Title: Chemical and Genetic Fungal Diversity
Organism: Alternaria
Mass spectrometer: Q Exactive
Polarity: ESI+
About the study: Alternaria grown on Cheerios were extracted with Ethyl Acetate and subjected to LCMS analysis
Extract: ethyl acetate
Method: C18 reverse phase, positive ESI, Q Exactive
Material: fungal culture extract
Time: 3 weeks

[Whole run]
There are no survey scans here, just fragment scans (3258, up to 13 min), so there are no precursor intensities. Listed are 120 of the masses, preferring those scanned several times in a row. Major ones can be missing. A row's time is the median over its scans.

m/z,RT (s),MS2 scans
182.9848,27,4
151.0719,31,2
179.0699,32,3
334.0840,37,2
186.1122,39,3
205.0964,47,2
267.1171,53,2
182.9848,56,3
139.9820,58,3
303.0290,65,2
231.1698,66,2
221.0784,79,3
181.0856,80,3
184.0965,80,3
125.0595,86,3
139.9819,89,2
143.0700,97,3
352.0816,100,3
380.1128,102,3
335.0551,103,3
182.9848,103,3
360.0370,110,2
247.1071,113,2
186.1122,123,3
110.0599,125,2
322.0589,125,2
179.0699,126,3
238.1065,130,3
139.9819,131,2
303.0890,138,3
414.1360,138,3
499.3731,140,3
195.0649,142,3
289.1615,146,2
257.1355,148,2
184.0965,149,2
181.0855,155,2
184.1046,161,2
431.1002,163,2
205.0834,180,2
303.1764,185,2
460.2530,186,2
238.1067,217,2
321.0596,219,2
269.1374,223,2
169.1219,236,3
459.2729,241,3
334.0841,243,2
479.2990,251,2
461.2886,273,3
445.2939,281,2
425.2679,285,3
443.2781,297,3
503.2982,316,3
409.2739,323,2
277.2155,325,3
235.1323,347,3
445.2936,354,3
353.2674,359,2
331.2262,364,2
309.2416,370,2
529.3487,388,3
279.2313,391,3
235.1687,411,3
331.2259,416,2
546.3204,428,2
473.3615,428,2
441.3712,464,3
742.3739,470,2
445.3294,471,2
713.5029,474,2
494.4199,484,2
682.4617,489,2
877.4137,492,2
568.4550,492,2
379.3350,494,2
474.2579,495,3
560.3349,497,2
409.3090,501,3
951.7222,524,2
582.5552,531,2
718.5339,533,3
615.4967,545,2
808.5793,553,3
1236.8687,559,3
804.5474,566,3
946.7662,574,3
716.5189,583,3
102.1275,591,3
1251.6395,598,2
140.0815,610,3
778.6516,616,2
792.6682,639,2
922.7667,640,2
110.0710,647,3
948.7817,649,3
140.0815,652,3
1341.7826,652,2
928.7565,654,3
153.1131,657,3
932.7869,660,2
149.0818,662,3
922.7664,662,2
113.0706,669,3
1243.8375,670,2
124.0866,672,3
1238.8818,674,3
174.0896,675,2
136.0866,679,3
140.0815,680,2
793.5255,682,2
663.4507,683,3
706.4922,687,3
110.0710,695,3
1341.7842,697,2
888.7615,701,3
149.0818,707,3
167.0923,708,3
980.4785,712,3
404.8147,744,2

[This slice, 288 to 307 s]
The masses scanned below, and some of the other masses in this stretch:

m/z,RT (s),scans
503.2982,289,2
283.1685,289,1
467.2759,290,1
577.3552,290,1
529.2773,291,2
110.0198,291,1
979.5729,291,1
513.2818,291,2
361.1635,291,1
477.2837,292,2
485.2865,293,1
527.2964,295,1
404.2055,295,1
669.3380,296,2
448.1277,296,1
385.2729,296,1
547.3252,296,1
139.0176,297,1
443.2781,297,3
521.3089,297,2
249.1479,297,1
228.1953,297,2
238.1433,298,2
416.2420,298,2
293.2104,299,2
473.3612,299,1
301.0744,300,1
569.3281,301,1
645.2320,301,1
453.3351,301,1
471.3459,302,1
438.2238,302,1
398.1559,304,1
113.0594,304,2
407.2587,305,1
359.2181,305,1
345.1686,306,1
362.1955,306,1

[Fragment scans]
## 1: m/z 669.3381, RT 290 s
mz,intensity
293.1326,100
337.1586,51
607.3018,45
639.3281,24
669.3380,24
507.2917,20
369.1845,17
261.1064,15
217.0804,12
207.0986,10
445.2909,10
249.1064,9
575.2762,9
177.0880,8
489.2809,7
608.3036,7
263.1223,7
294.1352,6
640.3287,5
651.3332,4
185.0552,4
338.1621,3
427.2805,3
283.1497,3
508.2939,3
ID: Tentative composition C24H46N12NaO9+. Estimated probability 0.68.
Candidates for C24H46N12O9 [M+Na]+, with the chance of each: 0.18 COCN(COC)c1nc(NCOCNc2nc(N(COC)COC)nc(N(COC)COC)n2)nc(N(COC)COC)n1; 0.82 something else
Fragment ions: 249.1064 C8H14N6NaO2+; 261.1064 C9H14N6NaO2+; 607.3018 C22H40N12NaO7+ (C2H6O2 lost); 639.3281 C23H44N12NaO8+ (CH2O lost); 669.3380 precursor

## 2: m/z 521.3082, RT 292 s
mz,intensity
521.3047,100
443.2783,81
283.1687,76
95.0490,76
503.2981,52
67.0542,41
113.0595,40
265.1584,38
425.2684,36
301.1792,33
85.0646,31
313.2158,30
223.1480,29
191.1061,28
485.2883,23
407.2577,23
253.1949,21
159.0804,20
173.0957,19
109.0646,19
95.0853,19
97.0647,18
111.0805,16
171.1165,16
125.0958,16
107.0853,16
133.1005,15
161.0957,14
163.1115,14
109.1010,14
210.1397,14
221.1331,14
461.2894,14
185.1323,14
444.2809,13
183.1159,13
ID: Neutral losses: H2O to 503.2981, 2 H2O to 485.2883. Candidate ion formulas, none certain: C29H45O8+, score 0.89. If C29H45O8+: fragment formulas: 503.2981 C29H43O7+, 485.2883 C29H41O6+, 461.2894 C27H41O6+, 443.2783 C27H39O5+, 425.2684 C27H37O4+, 407.2577 C27H35O3+, 313.2158 C21H29O2+, 301.1792 C19H25O3+, 283.1687 C19H23O2+, 265.1584 C19H21O+, 253.1949 C19H25+, 223.1480 C17H19+, 191.1061 C12H15O2+, 185.1323 C14H17+, 183.1159 C14H15+, 173.0957 C12H13O+, 171.1165 C13H15+, 163.1115 C11H15O+, 161.0957 C11H13O+, 159.0804 C11H11O+, 133.1005 C10H13+, 125.0958 C8H13O+, 113.0595 C6H9O2+, 111.0805 C7H11O+, 109.1010 C8H13+, 109.0646 C7H9O+, 107.0853 C8H11+, 97.0647 C6H9O+, 95.0853 C7H11+, 95.0490 C6H7O+, 85.0646 C5H9O+, 67.0542 C5H7+.

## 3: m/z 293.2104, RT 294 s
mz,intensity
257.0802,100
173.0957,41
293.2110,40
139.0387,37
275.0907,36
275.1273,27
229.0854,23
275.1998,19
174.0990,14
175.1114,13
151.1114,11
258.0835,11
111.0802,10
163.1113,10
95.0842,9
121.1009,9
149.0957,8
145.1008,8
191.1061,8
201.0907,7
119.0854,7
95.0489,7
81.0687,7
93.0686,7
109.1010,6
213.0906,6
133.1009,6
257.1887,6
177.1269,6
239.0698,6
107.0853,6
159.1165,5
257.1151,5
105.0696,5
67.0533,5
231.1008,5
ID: Ion formula C18H29O3+; adduct and structure open. Much of the strong signal is not assigned to this ion.

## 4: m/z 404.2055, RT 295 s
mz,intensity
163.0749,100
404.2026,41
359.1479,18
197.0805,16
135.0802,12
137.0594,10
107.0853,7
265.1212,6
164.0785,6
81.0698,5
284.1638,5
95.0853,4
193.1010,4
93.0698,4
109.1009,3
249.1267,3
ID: C22H30NO6+; most likely C22H26O6 as [M+NH4]+. No structure assigned. Estimated probability 0.74.
Fragment ions: 81.0698 C6H9+; 95.0853 C7H11+; 107.0853 C8H11+; 135.0802 C9H11O+; 137.0594 C8H9O2+; 163.0749 C10H11O2+; 197.0805 C10H13O4+; 284.1638 C18H22NO2+; 359.1479 C20H23O6+ (C2H7N lost); 404.2026 precursor

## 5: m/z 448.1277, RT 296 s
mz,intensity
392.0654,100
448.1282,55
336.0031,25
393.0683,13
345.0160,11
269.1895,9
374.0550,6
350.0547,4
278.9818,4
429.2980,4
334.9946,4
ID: Likely metal adduct ion. Estimated probability 0.50.

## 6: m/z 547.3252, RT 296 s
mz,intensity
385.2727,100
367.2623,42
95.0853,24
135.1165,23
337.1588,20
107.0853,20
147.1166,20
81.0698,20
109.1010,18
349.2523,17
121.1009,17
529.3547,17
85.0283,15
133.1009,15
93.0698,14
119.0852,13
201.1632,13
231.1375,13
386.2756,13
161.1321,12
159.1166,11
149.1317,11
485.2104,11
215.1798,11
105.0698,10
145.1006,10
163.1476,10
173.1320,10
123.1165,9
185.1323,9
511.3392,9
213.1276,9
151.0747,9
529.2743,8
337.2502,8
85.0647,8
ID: C31H47O8+; most likely C31H46O8 as [M+H]+. No structure assigned. Estimated probability 0.83.
Fragment ions: 81.0698 C6H9+; 85.0283 C4H5O2+; 85.0647 C5H9O+; 93.0698 C7H9+; 95.0853 C7H11+; 105.0698 C8H9+; 107.0853 C8H11+; 109.1010 C8H13+; 119.0852 C9H11+; 121.1009 C9H13+; 123.1165 C9H15+; 133.1009 C10H13+; 135.1165 C10H15+; 145.1006 C11H13+; 147.1166 C11H15+; 149.1317 C11H17+; 151.0747 C9H11O2+; 159.1166 C12H15+; 161.1321 C12H17+; 163.1476 C12H19+; 173.1320 C13H17+; 185.1323 C14H17+; 201.1632 C15H21+; 213.1276 C15H17O+; 215.1798 C16H23+; 231.1375 C15H19O2+; 349.2523 C25H33O+; 367.2623 C25H35O2+; 385.2727 C25H37O3+

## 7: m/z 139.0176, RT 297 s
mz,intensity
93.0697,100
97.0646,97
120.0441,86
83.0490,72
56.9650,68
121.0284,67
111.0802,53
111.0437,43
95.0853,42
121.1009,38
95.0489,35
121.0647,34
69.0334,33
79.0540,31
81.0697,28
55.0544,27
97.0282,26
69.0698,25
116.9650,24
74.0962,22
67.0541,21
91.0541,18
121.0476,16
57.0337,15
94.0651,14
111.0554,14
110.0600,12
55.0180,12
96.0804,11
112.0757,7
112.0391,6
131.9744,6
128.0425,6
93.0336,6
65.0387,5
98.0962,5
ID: Probably not a sample metabolite as such: calcium adduct ion, CaC4H7N2O+. This scan alone may not settle the call. Estimated probability 0.77.

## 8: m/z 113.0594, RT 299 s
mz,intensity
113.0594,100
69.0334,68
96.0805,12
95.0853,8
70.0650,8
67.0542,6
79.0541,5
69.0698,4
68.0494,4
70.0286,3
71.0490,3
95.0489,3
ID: Low-mass fragments fit 79.0541 C6H7+, 69.0698 C5H9+, 69.0334 C4H5O+, 68.0494 C4H6N+, 67.0542 C5H7+.

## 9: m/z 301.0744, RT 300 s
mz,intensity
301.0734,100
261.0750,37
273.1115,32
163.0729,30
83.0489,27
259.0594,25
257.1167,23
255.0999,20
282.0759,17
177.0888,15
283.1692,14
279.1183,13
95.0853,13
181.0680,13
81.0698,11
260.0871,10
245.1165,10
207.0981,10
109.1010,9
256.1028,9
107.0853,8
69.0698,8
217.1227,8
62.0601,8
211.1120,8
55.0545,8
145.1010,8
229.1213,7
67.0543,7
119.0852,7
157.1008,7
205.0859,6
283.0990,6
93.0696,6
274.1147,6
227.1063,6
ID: Tentative composition C18H15NaOP+. Another ion of the same compound would help confirm this.

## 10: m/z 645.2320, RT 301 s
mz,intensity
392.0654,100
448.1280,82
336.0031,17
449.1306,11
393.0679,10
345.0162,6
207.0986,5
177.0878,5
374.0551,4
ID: Tentative composition C33H39O13+. The selected precursor is its M+2 isotope peak.

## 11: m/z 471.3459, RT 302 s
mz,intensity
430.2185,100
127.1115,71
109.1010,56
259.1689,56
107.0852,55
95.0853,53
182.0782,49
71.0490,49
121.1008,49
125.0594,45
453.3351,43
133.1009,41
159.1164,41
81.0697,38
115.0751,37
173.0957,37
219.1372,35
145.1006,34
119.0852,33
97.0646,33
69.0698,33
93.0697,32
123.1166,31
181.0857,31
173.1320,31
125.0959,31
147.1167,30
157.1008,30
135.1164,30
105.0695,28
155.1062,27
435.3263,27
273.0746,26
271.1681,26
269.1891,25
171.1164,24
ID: C30H47O4+; most likely C30H46O4 as [M+H]+. No structure assigned. Estimated probability 0.79.
Fragment ions: 69.0698 C5H9+; 71.0490 C4H7O+; 81.0697 C6H9+; 93.0697 C7H9+; 95.0853 C7H11+; 97.0646 C6H9O+; 105.0695 C8H9+; 107.0852 C8H11+; 109.1010 C8H13+; 115.0751 C6H11O2+; 119.0852 C9H11+; 121.1008 C9H13+; 123.1166 C9H15+; 125.0594 C7H9O2+; 125.0959 C8H13O+; 127.1115 C8H15O+; 133.1009 C10H13+; 135.1164 C10H15+; 145.1006 C11H13+; 147.1167 C11H15+; 155.1062 C9H15O2+; 157.1008 C12H13+; 159.1164 C12H15+; 171.1164 C13H15+; 173.0957 C12H13O+; 173.1320 C13H17+; 181.0857 C10H13O3+; 219.1372 C14H19O2+; 259.1689 C17H23O2+; 269.1891 C19H25O+; 271.1681 C18H23O2+; 435.3263 C30H43O2+ (2 H2O lost); 453.3351 C30H45O3+ (H2O lost)

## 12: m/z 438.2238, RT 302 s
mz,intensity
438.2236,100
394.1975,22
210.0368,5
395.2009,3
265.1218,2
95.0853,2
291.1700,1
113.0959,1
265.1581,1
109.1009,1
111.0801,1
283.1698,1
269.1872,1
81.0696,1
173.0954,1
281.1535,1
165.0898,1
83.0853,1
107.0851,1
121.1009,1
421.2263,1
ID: C24H33NNaO5+; most likely C24H33NO5 as [M+Na]+. No structure assigned. Estimated probability 0.79.
Fragment ions: 95.0853 C7H11+; 109.1009 C8H13+; 111.0801 C7H11O+; 113.0959 C7H13O+; 210.0368 C7H9NNaO5+; 265.1218 C18H17O2+; 265.1581 C19H21O+; 269.1872 C17H26NaO+; 394.1975 C22H29NNaO4+ (C2H4O lost); 438.2236 precursor

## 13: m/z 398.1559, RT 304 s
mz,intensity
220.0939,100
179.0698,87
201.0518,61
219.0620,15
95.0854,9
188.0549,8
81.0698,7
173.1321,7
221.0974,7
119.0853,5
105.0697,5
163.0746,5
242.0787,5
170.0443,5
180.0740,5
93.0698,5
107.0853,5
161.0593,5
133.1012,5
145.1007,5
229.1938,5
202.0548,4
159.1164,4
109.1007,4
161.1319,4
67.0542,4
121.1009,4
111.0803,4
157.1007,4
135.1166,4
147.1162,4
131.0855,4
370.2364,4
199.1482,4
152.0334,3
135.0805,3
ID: Tentative composition C20H25NNaO6+. Another ion of the same compound would help confirm this. Estimated probability 0.88.
Fragment ions: 67.0542 C5H7+; 81.0698 C6H9+; 93.0698 C7H9+; 95.0854 C7H11+; 105.0697 C8H9+; 107.0853 C8H11+; 109.1007 C8H13+; 119.0853 C9H11+; 121.1009 C9H13+; 133.1012 C10H13+; 145.1007 C11H13+; 159.1164 C12H15+; 161.0593 C10H9O2+; 161.1319 C12H17+; 163.0746 C10H11O2+; 170.0443 C7H8NO4+; 173.1321 C13H17+; 179.0698 C10H11O3+; 188.0549 C7H10NO5+; 201.0518 C10H10NaO3+; 219.0620 C10H12NaO4+; 220.0939 C10H15NNaO3+; 229.1938 C17H25+; 242.0787 C12H13NNaO3+

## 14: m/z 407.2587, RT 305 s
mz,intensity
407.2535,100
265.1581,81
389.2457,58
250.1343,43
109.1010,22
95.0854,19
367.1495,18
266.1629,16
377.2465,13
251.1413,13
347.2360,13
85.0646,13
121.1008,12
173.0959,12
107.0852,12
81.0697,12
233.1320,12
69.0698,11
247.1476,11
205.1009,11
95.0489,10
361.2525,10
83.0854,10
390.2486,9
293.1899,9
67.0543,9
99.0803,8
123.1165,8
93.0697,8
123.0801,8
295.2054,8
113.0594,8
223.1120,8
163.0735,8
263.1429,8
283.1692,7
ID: Neutral losses: CH2O2 to 361.2525. Low-mass fragments fit 123.1165 C9H15+, 123.0801 C8H11O+, 121.1008 C9H13+, 113.0594 C6H9O2+, 109.1010 C8H13+, 107.0852 C8H11+, 99.0803 C6H11O+, 95.0854 C7H11+, 95.0489 C6H7O+, 93.0697 C7H9+, 85.0646 C5H9O+, 83.0854 C6H11+, 81.0697 C6H9+, 69.0698 C5H9+, 67.0543 C5H7+.

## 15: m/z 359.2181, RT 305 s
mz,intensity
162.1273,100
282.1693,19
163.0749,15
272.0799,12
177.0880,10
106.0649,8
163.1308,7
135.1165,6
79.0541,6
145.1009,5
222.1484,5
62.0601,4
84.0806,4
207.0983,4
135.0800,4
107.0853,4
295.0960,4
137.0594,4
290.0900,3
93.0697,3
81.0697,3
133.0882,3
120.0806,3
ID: Low-mass fragments fit 162.1273 C11H16N+, 145.1009 C11H13+, 135.1165 C10H15+, 106.0649 C7H8N+, 79.0541 C6H7+.

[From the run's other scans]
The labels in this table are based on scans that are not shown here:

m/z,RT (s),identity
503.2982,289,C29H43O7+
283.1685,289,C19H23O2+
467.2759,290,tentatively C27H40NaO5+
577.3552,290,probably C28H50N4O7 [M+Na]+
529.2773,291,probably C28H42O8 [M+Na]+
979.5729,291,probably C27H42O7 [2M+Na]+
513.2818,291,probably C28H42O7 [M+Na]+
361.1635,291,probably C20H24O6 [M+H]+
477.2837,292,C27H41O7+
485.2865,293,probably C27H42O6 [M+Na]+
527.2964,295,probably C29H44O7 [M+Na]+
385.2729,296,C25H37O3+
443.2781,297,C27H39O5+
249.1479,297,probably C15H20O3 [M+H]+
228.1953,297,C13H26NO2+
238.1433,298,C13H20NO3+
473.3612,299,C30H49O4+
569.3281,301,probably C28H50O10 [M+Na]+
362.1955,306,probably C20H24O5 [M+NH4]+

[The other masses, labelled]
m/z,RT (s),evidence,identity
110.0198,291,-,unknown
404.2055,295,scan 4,probably C22H26O6 [M+NH4]+
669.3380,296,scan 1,tentatively C24H46N12NaO9+
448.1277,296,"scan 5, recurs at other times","probably a metal adduct ion (perhaps background, or a peak's tail)"
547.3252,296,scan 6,probably C31H46O8 [M+H]+
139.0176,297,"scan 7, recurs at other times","probably a calcium adduct ion (perhaps background, or a peak's tail)"
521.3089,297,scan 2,unknown
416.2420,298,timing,probably [M+H]+ of the molecule that gives 438.2238 (C24H33NO5)
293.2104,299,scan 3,probably C18H29O3+ (the spectrum may be mixed)
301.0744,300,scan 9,tentatively C18H15NaOP+
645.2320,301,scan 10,perhaps an isotope peak of C33H39O13+
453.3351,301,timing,probably [M+H-H2O]+ of the molecule that gives 471.3459 (C30H46O4)
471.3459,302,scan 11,probably C30H46O4 [M+H]+
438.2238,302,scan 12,probably C24H33NO5 [M+Na]+
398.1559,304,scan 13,tentatively C20H25NNaO6+
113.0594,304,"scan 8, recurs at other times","unknown (perhaps background, or a peak's tail)"
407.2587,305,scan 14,unknown
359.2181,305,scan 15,unknown
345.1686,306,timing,probably [M+H]+ of the molecule that gives 362.1955 (C20H24O5)

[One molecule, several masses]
- At 302 s, 2 masses probably come from one molecule, C30H46O4: 471.3459 [M+H]+ and 453.3351 [M+H-H2O]+.
- At 302 s, 2 masses probably come from one molecule, C24H33NO5: 438.2238 [M+Na]+ and 416.2420 [M+H]+.
- At 306 s, 2 masses probably come from one molecule, C20H24O5: 362.1955 [M+NH4]+ and 345.1686 [M+H]+.